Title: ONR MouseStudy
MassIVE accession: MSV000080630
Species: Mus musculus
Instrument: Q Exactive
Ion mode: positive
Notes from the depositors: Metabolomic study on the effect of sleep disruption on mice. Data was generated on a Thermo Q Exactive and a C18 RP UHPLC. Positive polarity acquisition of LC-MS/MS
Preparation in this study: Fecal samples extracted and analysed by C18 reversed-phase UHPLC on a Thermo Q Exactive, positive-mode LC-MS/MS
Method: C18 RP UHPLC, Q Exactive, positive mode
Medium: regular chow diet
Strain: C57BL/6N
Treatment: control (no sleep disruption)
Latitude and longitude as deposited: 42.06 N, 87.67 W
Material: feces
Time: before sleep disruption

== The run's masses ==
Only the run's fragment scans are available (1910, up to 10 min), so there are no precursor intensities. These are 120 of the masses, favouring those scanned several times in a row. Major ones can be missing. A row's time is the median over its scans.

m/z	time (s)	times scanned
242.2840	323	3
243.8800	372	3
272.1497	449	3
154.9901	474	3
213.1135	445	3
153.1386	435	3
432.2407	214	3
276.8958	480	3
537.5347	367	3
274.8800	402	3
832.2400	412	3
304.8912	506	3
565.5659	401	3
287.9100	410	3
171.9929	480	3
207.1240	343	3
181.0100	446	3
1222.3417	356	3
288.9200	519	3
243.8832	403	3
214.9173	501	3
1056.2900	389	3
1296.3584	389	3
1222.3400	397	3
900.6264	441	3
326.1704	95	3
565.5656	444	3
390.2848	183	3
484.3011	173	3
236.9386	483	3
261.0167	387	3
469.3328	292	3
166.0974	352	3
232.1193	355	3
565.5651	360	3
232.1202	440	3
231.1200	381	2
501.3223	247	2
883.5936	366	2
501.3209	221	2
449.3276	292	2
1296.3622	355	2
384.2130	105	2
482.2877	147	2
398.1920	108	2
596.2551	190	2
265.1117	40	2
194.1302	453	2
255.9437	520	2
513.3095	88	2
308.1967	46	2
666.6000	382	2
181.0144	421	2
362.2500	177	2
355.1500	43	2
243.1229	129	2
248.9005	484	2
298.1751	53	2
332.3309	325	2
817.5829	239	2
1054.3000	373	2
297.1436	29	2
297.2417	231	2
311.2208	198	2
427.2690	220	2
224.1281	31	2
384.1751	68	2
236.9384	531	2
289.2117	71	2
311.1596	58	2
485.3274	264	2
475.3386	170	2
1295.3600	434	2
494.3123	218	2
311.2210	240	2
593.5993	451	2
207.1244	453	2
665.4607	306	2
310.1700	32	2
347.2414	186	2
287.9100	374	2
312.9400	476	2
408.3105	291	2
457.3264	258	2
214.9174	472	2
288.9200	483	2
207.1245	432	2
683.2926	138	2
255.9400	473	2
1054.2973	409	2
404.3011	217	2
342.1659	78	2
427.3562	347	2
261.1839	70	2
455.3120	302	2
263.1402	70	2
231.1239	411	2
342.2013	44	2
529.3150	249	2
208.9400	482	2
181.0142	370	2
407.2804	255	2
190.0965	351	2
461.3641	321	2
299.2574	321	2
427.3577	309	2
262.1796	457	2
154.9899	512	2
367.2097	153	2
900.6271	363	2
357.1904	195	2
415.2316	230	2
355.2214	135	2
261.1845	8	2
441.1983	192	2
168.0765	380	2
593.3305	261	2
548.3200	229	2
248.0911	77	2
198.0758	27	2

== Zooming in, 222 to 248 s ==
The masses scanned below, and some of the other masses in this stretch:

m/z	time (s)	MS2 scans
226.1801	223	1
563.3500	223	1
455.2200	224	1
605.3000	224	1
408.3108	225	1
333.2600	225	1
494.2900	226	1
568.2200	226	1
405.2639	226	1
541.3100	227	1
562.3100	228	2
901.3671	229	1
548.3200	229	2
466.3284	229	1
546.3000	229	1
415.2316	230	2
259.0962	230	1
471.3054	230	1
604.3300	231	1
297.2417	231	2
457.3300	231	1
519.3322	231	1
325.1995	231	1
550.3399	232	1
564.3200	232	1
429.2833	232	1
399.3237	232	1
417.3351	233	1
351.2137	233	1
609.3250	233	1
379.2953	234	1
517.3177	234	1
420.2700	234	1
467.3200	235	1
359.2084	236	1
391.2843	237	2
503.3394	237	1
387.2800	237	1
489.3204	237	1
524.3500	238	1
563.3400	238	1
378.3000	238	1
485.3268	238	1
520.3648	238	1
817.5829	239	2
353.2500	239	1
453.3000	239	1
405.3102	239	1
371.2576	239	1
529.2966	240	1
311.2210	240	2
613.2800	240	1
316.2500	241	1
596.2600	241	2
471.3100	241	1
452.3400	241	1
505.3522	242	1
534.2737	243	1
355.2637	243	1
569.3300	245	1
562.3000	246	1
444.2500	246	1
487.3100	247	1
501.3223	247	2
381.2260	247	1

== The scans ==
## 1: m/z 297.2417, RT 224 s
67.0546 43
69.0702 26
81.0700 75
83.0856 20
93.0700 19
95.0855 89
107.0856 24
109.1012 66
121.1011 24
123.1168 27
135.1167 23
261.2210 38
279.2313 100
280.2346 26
Tentatively the lipid FA 18:1;O2 (C18H34O4, [M+H-H2O]+). Confidence 0.55.
Peak formulas, by exact mass: 67.0546 = C5H7+ | 69.0702 = C5H9+ | 81.0700 = C6H9+ | 83.0856 = C6H11+ | 93.0700 = C7H9+ | 95.0855 = C7H11+ | 107.0856 = C8H11+ (C10H22O3 lost) | 109.1012 = C8H13+ (C10H20O3 lost) | 123.1168 = C9H15+ (C9H18O3 lost) | 135.1167 = C10H15+ (C8H18O3 lost) | 261.2210 = C18H29O+ (2 H2O lost) | 279.2313 = C18H31O2+ (H2O lost)

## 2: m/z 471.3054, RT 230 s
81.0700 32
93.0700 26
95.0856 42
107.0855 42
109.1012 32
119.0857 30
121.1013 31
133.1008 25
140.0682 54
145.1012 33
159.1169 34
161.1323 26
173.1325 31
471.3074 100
Fragments with one fitting formula: 173.1325 C13H17+, 161.1323 C12H17+, 159.1169 C12H15+, 145.1012 C11H13+, 133.1008 C10H13+, 119.0857 C9H11+, 109.1012 C8H13+, 107.0855 C8H11+, 95.0856 C7H11+, 93.0700 C7H9+, 81.0700 C6H9+. No formula scored well. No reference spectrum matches.

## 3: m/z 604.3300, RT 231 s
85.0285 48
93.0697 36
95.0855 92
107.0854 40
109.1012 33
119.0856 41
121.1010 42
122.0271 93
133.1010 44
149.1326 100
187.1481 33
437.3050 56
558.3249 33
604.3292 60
Ion formula probably C33H50NO7S+. Confidence 0.65.
Peak formulas, by exact mass: 85.0285 = C4H5O2+ | 93.0697 = C7H9+ | 95.0855 = C7H11+ | 107.0854 = C8H11+ | 109.1012 = C8H13+ | 119.0856 = C9H11+ | 122.0271 = C3H8NO2S+ | 133.1010 = C10H13+ | 149.1326 = C11H17+ | 187.1481 = C14H19+ | 558.3249 = C32H48NO5S+ (CH2O2 lost) | 604.3292 = C33H50NO7S+ (precursor)

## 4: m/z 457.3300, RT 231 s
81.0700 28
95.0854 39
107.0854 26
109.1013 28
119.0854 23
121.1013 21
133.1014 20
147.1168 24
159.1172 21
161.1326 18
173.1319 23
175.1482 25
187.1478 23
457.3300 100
Fragments with one fitting formula: 161.1326 C12H17+, 159.1172 C12H15+, 147.1168 C11H15+, 133.1014 C10H13+, 119.0854 C9H11+, 109.1013 C8H13+, 107.0854 C8H11+, 95.0854 C7H11+, 81.0700 C6H9+. Tentative formulas, best first: C24H45N2O6+ 0.10. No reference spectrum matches.

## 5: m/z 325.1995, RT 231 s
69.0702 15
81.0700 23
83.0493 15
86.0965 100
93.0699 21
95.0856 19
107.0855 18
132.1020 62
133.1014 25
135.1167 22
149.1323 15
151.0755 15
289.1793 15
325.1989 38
Losses from the precursor: 2 H2O to 289.1793. Fragments with one fitting formula: 149.1323 C11H17+, 135.1167 C10H15+, 133.1014 C10H13+, 107.0855 C8H11+, 95.0856 C7H11+, 93.0699 C7H9+, 86.0965 C5H12N+, 81.0700 C6H9+, 69.0702 C5H9+. No formula scored well. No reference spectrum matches.

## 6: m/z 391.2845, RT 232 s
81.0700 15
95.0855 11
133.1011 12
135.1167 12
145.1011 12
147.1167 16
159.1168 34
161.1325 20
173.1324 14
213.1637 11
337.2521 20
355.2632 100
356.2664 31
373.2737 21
[M+H-H2O]+ of C24H40O5; probably cholic acid, CC(CCC(=O)O)C1CCC2C3C(O)CC4CC(O)CCC4(C)C3CC(O)C12C or a near isomer. Confidence 0.74. Likely class: Steroids and steroid derivatives.
Structure candidates, most likely first: cholic acid, CC(CCC(=O)O)C1CCC2C3C(O)CC4CC(O)CCC4(C)C3CC(O)C12C as [M+H-H2O]+ (0.35) | CC(CCC(=O)O)C1CCC2C3CCC4CC(O)CCC4(C)C34OC4CC12C as [M+H]+ (0.04) | 3beta-Hydroxy-11-oxo-5beta-cholan-24-oic Acid, CC(CCC(=O)O)C1CCC2C3CCC4CC(O)CCC4(C)C3C(=O)CC12C as [M+H]+ (0.04) | CC(CCC(=O)O)C1CCC2C3C(O)CC4CC(O)CCC4(C)C3C(O)CC12C as [M+H-H2O]+ (0.04) | 3alpha,12alpha,15alpha-Trihydroxy-5beta-cholan-24-oic Acid, CC(CCC(=O)O)C1CC(O)C2C3CCC4CC(O)CCC4(C)C3CC(O)C12C as [M+H-H2O]+ (0.04) | something else (0.49)
Peak formulas, by exact mass: 81.0700 = C6H9+ | 95.0855 = C7H11+ | 133.1011 = C10H13+ | 135.1167 = C10H15+ | 145.1011 = C11H13+ | 147.1167 = C11H15+ | 159.1168 = C12H15+ | 161.1325 = C12H17+ | 173.1324 = C13H17+ | 213.1637 = C16H21+ (C8H18O4 lost) | 337.2521 = C24H33O+ (3 H2O lost) | 355.2632 = C24H35O2+ (2 H2O lost) | 373.2737 = C24H37O3+ (H2O lost)

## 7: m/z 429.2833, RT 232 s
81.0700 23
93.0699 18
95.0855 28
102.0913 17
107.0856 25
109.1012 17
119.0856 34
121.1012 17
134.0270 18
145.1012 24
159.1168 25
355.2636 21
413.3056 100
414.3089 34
Ion formula probably C21H42NaO7+. Another ion of the same compound would help confirm this. Confidence 0.53.
Peak formulas, by exact mass: 81.0700 = C6H9+ | 93.0699 = C7H9+ | 95.0855 = C7H11+ | 107.0856 = C8H11+ | 109.1012 = C8H13+ | 119.0856 = C9H11+ | 145.1012 = C11H13+ | 159.1168 = C12H15+

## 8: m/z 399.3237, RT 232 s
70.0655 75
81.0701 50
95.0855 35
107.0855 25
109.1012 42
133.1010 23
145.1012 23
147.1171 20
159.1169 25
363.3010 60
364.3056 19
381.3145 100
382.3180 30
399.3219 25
Ion C22H43N2O4+, likely [M+H]+ of C22H42N2O4; structure open. Confidence 0.88.
Peak formulas, by exact mass: 70.0655 = C4H8N+ | 81.0701 = C6H9+ | 95.0855 = C7H11+ | 107.0855 = C8H11+ | 109.1012 = C8H13+ | 133.1010 = C10H13+ | 145.1012 = C11H13+ | 147.1171 = C11H15+ | 159.1169 = C12H15+ | 363.3010 = C22H39N2O2+ (2 H2O lost) | 399.3219 = C22H43N2O4+ (precursor)

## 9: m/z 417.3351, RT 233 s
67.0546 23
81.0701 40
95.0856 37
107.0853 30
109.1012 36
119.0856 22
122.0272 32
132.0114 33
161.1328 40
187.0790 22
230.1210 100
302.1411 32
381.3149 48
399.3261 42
Composition C27H45O3+; not identified further. Confidence 0.99. Likely class: Steroids and steroid derivatives.
Peak formulas, by exact mass: 67.0546 = C5H7+ | 81.0701 = C6H9+ | 95.0856 = C7H11+ | 107.0853 = C8H11+ | 109.1012 = C8H13+ | 119.0856 = C9H11+ | 161.1328 = C12H17+ | 381.3149 = C27H41O+ (2 H2O lost) | 399.3261 = C27H43O2+ (H2O lost)

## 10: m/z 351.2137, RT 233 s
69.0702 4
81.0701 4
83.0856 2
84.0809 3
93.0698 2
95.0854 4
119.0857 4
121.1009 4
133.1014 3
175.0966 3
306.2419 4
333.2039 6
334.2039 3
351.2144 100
Losses from the precursor: H2O to 333.2039. Fragments with one fitting formula: 133.1014 C10H13+, 119.0857 C9H11+, 95.0854 C7H11+, 93.0698 C7H9+, 84.0809 C5H10N+, 83.0856 C6H11+, 81.0701 C6H9+, 69.0702 C5H9+. No formula scored well. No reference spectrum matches.

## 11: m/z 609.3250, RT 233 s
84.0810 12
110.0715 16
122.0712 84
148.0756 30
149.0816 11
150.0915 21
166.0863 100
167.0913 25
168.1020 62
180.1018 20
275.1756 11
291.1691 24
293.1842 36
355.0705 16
Ion C33H45N4O7+, likely [M+H]+ of C33H44N4O7; structure open. Confidence 0.79. Likely class: Tetrapyrroles and derivatives. A better scan would help confirm this.
Peak formulas, by exact mass: 84.0810 = C5H10N+ | 110.0715 = C5H8N3+ | 122.0712 = C6H8N3+ | 148.0756 = C9H10NO+ | 150.0915 = C9H12NO+ | 166.0863 = C9H12NO2+ | 168.1020 = C9H14NO2+ | 180.1018 = C10H14NO2+ | 275.1756 = C16H23N2O2+ | 291.1691 = C16H23N2O3+

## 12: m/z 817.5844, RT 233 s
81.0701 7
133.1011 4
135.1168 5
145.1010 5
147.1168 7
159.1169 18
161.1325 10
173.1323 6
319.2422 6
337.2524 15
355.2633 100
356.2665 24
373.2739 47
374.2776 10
Composition C48H81O10+; not identified further. Confidence 1.00. Likely class: Steroids and steroid derivatives.
Peak formulas, by exact mass: 81.0701 = C6H9+ | 133.1011 = C10H13+ | 135.1168 = C10H15+ | 145.1010 = C11H13+ | 147.1168 = C11H15+ | 159.1169 = C12H15+ | 161.1325 = C12H17+ | 173.1323 = C13H17+ | 319.2422 = C24H31+ | 337.2524 = C24H33O+ | 355.2633 = C24H35O2+ | 373.2739 = C24H37O3+

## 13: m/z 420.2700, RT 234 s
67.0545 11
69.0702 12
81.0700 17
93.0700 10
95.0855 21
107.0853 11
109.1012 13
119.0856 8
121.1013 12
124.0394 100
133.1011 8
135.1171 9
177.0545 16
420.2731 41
Fragments with one fitting formula: 135.1171 C10H15+, 133.1011 C10H13+, 119.0856 C9H11+, 109.1012 C8H13+, 107.0853 C8H11+, 95.0855 C7H11+, 93.0700 C7H9+, 81.0700 C6H9+, 69.0702 C5H9+, 67.0545 C5H7+. No formula scored well. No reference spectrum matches.

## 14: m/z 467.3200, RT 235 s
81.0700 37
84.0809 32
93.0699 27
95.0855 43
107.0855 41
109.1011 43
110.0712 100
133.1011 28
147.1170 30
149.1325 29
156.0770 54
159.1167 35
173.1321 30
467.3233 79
Fragments with one fitting formula: 159.1167 C12H15+, 149.1325 C11H17+, 147.1170 C11H15+, 133.1011 C10H13+, 109.1011 C8H13+, 107.0855 C8H11+, 95.0855 C7H11+, 93.0699 C7H9+, 84.0809 C5H10N+, 81.0700 C6H9+. Tentative formulas, best first: C24H43N4O5+ 0.10. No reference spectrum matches.

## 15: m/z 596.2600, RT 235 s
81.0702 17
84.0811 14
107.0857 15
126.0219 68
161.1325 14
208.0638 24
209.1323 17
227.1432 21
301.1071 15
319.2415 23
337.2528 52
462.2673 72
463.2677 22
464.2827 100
Tentatively 3-Sulfocholyltaurine, CC(CCC(=O)NCCS(=O)(=O)O)C1CCC2C3C(O)CC4CC(OS(=O)(=O)O)CCC4(C)C3CC(O)C12C or a related isomer (C26H45NO10S2, [M+H]+). Confidence 0.52. Likely class: Steroids and steroid derivatives.
Structure candidates for C26H45NO10S2 [M+H]+, most likely first: 3-Sulfocholyltaurine, CC(CCC(=O)NCCS(=O)(=O)O)C1CCC2C3C(O)CC4CC(OS(=O)(=O)O)CCC4(C)C3CC(O)C12C (0.14) | CC(CCC(=O)NCCS(=O)(=O)O)C1CCC2C3C(OS(=O)(=O)O)CC4CC(O)CCC4(C)C3CC(O)C12C (0.06) | something else (0.80)
Peak formulas, by exact mass: 81.0702 = C6H9+ | 84.0811 = C5H10N+ | 107.0857 = C8H11+ | 126.0219 = C2H8NO3S+ | 161.1325 = C12H17+ | 208.0638 = C7H14NO4S+ | 209.1323 = C16H17+ | 227.1432 = C16H19O+ | 319.2415 = C24H31+ | 337.2528 = C24H33O+

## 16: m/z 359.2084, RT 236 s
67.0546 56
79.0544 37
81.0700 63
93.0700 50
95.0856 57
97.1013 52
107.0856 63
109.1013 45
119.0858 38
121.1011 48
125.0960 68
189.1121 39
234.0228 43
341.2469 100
Ion formula probably C18H31O7+. Another ion of the same compound would help confirm this. Confidence 0.61.
Peak formulas, by exact mass: 67.0546 = C5H7+ | 79.0544 = C6H7+ | 81.0700 = C6H9+ | 93.0700 = C7H9+ | 95.0856 = C7H11+ | 97.1013 = C7H13+ | 107.0856 = C8H11+ | 109.1013 = C8H13+ | 119.0858 = C9H11+ | 125.0960 = C8H13O+ | 189.1121 = C9H17O4+ (C9H14O3 lost)

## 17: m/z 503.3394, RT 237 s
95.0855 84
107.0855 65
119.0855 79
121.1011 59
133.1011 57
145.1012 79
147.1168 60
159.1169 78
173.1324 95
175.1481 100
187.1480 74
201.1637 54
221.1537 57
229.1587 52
Ion C30H47O6+, likely [M+H]+ of C30H46O6; structure open. A better scan would help confirm this. Confidence 0.88.
Peak formulas, by exact mass: 95.0855 = C7H11+ | 107.0855 = C8H11+ | 119.0855 = C9H11+ | 133.1011 = C10H13+ | 145.1012 = C11H13+ | 147.1168 = C11H15+ | 159.1169 = C12H15+ | 173.1324 = C13H17+ | 175.1481 = C13H19+ | 187.1480 = C14H19+ | 201.1637 = C15H21+ | 221.1537 = C14H21O2+ | 229.1587 = C16H21O+

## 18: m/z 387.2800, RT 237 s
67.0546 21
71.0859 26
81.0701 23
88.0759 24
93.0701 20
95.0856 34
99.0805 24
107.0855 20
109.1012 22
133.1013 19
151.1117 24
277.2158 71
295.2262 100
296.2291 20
Fragments with one fitting formula: 133.1013 C10H13+, 109.1012 C8H13+, 107.0855 C8H11+, 95.0856 C7H11+, 93.0701 C7H9+, 88.0759 C4H10NO+, 81.0701 C6H9+, 71.0859 C5H11+, 67.0546 C5H7+. No formula scored well. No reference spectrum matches.

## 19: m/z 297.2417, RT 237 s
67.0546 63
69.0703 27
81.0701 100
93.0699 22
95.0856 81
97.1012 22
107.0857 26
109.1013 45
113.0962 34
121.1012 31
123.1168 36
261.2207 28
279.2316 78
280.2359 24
Composition C18H33O3+; not identified further. Confidence 1.00.
Peak formulas, by exact mass: 67.0546 = C5H7+ | 69.0703 = C5H9+ | 81.0701 = C6H9+ | 93.0699 = C7H9+ | 95.0856 = C7H11+ | 97.1012 = C7H13+ | 107.0857 = C8H11+ (C10H22O3 lost) | 109.1013 = C8H13+ (C10H20O3 lost) | 113.0962 = C7H13O+ (C11H20O2 lost) | 123.1168 = C9H15+ (C9H18O3 lost) | 261.2207 = C18H29O+ (2 H2O lost) | 279.2316 = C18H31O2+ (H2O lost)

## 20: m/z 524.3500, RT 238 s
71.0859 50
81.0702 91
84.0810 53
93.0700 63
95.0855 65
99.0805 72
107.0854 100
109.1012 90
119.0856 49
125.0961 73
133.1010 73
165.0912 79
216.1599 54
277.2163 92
Fragments with one fitting formula: 133.1010 C10H13+, 119.0856 C9H11+, 109.1012 C8H13+, 107.0854 C8H11+, 95.0855 C7H11+, 93.0700 C7H9+, 84.0810 C5H10N+, 81.0702 C6H9+, 71.0859 C5H11+. Tentative formulas, best first: C29H51NO5P+ 0.18. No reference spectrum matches.

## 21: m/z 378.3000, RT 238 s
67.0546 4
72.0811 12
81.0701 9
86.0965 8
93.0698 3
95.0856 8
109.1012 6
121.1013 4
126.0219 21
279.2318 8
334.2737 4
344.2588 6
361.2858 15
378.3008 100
Composition C23H40NO3+; not identified further. A better scan would help confirm this. Confidence 0.91.
Peak formulas, by exact mass: 67.0546 = C5H7+ | 72.0811 = C4H10N+ | 81.0701 = C6H9+ | 86.0965 = C5H12N+ | 93.0698 = C7H9+ | 95.0856 = C7H11+ | 109.1012 = C8H13+ | 279.2318 = C18H31O2+ (C5H9NO lost) | 334.2737 = C21H36NO2+ (C2H4O lost) | 344.2588 = C22H34NO2+ | 378.3008 = C23H40NO3+ (precursor)

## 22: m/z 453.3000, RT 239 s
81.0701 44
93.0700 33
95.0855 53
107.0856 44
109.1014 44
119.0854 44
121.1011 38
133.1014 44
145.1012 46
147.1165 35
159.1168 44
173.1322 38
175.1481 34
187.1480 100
Fragments with one fitting formula: 159.1168 C12H15+, 147.1165 C11H15+, 145.1012 C11H13+, 133.1014 C10H13+, 119.0854 C9H11+, 109.1014 C8H13+, 107.0856 C8H11+, 95.0855 C7H11+, 93.0700 C7H9+, 81.0701 C6H9+. Tentative formulas, best first: C30H37N4+ 0.10. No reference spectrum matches.

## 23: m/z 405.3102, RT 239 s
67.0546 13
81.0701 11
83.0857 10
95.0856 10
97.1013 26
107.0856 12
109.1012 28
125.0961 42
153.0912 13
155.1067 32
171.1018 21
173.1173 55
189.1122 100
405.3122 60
Ion C22H42N2NaO3+, likely [M+Na]+ of C22H42N2O3; structure open. Another ion of the same compound would help confirm this. Confidence 0.79.
Peak formulas, by exact mass: 67.0546 = C5H7+ | 81.0701 = C6H9+ | 83.0857 = C6H11+ | 95.0856 = C7H11+ | 97.1013 = C7H13+ | 107.0856 = C8H11+ | 109.1012 = C8H13+ | 125.0961 = C8H13O+ | 153.0912 = C9H13O2+ | 155.1067 = C9H15O2+ | 171.1018 = C9H15O3+ | 173.1173 = C9H17O3+ | 405.3122 = C22H42N2NaO3+ (precursor)

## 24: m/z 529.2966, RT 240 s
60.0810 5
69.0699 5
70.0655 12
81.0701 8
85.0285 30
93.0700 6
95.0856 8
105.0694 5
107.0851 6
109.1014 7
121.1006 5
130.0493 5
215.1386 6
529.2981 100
Fragments with one fitting formula: 109.1014 C8H13+, 95.0856 C7H11+, 93.0700 C7H9+, 85.0285 C4H5O2+, 81.0701 C6H9+, 70.0655 C4H8N+, 69.0699 C5H9+, 60.0810 C3H10N+. Tentative formulas, best first: C22H45N2O12+ 0.27. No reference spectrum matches.

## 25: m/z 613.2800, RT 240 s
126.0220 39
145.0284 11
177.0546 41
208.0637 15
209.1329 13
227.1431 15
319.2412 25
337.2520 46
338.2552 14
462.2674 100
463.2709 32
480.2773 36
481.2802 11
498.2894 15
Ion C26H49N2O10S2+, likely [M+NH4]+ of C26H45NO10S2; structure open. Confidence 0.78. Likely class: Steroids and steroid derivatives.
Structure candidates for C26H45NO10S2 [M+NH4]+, most likely first: 3-Sulfocholyltaurine, CC(CCC(=O)NCCS(=O)(=O)O)C1CCC2C3C(O)CC4CC(OS(=O)(=O)O)CCC4(C)C3CC(O)C12C (0.11) | something else (0.89)
Peak formulas, by exact mass: 126.0220 = C2H8NO3S+ | 145.0284 = C9H5O2+ | 177.0546 = C10H9O3+ | 208.0637 = C7H14NO4S+ | 227.1431 = C16H19O+ | 498.2894 = C23H48NO6S2+ (C3HNO4 lost)

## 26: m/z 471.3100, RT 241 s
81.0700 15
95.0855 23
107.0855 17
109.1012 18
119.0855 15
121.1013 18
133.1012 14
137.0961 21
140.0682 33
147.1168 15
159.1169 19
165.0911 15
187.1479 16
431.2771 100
Ion formula probably C29H43O5+. A better scan would help confirm this. Confidence 0.89.
Peak formulas, by exact mass: 81.0700 = C6H9+ | 95.0855 = C7H11+ | 107.0855 = C8H11+ | 109.1012 = C8H13+ | 119.0855 = C9H11+ | 133.1012 = C10H13+ | 137.0961 = C9H13O+ | 147.1168 = C11H15+ | 159.1169 = C12H15+ | 165.0911 = C10H13O2+ | 187.1479 = C14H19+ | 431.2771 = C26H39O5+ (C3H4 lost)

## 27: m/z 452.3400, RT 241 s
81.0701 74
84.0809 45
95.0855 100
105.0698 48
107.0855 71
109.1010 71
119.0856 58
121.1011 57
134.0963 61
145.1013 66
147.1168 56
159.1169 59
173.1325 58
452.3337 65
Ion formula probably C26H46NO5+. Confidence 0.76.
Peak formulas, by exact mass: 81.0701 = C6H9+ | 84.0809 = C5H10N+ | 95.0855 = C7H11+ | 105.0698 = C8H9+ | 107.0855 = C8H11+ | 109.1010 = C8H13+ | 119.0856 = C9H11+ | 134.0963 = C9H12N+ | 145.1013 = C11H13+ | 147.1168 = C11H15+ | 159.1169 = C12H15+ | 173.1325 = C13H17+ | 452.3337 = C26H46NO5+ (precursor)

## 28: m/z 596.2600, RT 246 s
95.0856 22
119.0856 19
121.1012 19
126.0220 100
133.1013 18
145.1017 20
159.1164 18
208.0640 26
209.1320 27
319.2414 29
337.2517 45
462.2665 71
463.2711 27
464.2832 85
Tentatively 3-Sulfocholyltaurine, CC(CCC(=O)NCCS(=O)(=O)O)C1CCC2C3C(O)CC4CC(OS(=O)(=O)O)CCC4(C)C3CC(O)C12C or a related isomer (C26H45NO10S2, [M+H]+). Confidence 0.52.
Structure candidates for C26H45NO10S2 [M+H]+, most likely first: 3-Sulfocholyltaurine, CC(CCC(=O)NCCS(=O)(=O)O)C1CCC2C3C(O)CC4CC(OS(=O)(=O)O)CCC4(C)C3CC(O)C12C (0.14) | CC(CCC(=O)NCCS(=O)(=O)O)C1CCC2C3C(OS(=O)(=O)O)CC4CC(O)CCC4(C)C3CC(O)C12C (0.06) | something else (0.80)
Peak formulas, by exact mass: 95.0856 = C7H11+ | 119.0856 = C9H11+ | 126.0220 = C2H8NO3S+ | 133.1013 = C10H13+ | 145.1017 = C11H13+ | 159.1164 = C12H15+ | 208.0640 = C7H14NO4S+ | 209.1320 = C16H17+ | 319.2414 = C24H31+ | 337.2517 = C24H33O+ | 462.2665 = C22H40NO9+ (C4H6OS2 lost)

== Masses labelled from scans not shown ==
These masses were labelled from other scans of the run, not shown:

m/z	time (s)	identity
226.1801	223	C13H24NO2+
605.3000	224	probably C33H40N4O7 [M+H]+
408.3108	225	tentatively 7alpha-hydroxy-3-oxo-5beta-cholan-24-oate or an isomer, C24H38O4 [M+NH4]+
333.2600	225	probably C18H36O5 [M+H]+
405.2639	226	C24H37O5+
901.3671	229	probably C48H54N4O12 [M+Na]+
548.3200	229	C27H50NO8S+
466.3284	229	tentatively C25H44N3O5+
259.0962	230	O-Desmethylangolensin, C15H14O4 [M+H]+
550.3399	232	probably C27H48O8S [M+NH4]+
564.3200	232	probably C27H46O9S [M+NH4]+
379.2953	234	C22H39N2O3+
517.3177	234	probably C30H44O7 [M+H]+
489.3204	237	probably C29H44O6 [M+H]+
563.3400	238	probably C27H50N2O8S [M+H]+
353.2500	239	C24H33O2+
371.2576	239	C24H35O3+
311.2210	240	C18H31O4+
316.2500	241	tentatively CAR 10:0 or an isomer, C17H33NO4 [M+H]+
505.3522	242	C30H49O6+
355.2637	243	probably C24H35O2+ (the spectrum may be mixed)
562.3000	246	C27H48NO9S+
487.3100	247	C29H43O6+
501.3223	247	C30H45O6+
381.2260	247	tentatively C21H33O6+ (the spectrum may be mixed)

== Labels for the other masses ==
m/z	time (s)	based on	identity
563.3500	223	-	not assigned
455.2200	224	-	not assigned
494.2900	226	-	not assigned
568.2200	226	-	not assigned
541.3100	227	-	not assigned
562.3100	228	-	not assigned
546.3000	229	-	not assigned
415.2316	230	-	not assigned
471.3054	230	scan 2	not assigned
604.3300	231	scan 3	tentatively C33H50NO7S+
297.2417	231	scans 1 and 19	tentatively FA 18:1;O2, C18H34O4 [M+H-H2O]+
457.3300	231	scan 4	not assigned
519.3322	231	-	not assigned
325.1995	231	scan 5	not assigned
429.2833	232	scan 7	tentatively C21H42NaO7+
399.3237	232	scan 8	probably C22H42N2O4 [M+H]+
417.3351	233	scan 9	C27H45O3+
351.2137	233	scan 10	not assigned
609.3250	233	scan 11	probably C33H44N4O7 [M+H]+
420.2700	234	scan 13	not assigned
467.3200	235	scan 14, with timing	probably [M+H-2H2O]+ of the molecule that gives 503.3394 (C30H46O6)
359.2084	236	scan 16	tentatively C18H31O7+
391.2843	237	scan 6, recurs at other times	likely cholic acid or an isomer, C24H40O5 [M+H-H2O]+ (perhaps background, or a peak's tail)
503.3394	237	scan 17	probably C30H46O6 [M+H]+
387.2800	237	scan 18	not assigned
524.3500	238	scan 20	not assigned
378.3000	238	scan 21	probably C23H40NO3+
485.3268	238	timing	probably [M+H-H2O]+ of the molecule that gives 503.3394 (C30H46O6)
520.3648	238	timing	probably [M+NH4]+ of the molecule that gives 503.3394 (C30H46O6)
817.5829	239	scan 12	C48H81O10+
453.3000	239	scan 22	not assigned
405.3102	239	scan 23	probably C22H42N2O3 [M+Na]+
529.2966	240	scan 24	not assigned
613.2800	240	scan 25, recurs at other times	probably C26H45NO10S2 [M+NH4]+ (perhaps background, or a peak's tail)
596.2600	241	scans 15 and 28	tentatively 3-Sulfocholyltaurine or an isomer, C26H45NO10S2 [M+H]+
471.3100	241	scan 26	tentatively C29H43O5+
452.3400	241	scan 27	tentatively C26H46NO5+
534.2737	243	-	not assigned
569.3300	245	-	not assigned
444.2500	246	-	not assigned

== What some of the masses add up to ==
- At 237 s, 4 masses probably come from one molecule, C30H46O6: 503.3394 [M+H]+, 520.3648 [M+NH4]+, 485.3268 [M+H-H2O]+ and 467.3200 [M+H-2H2O]+.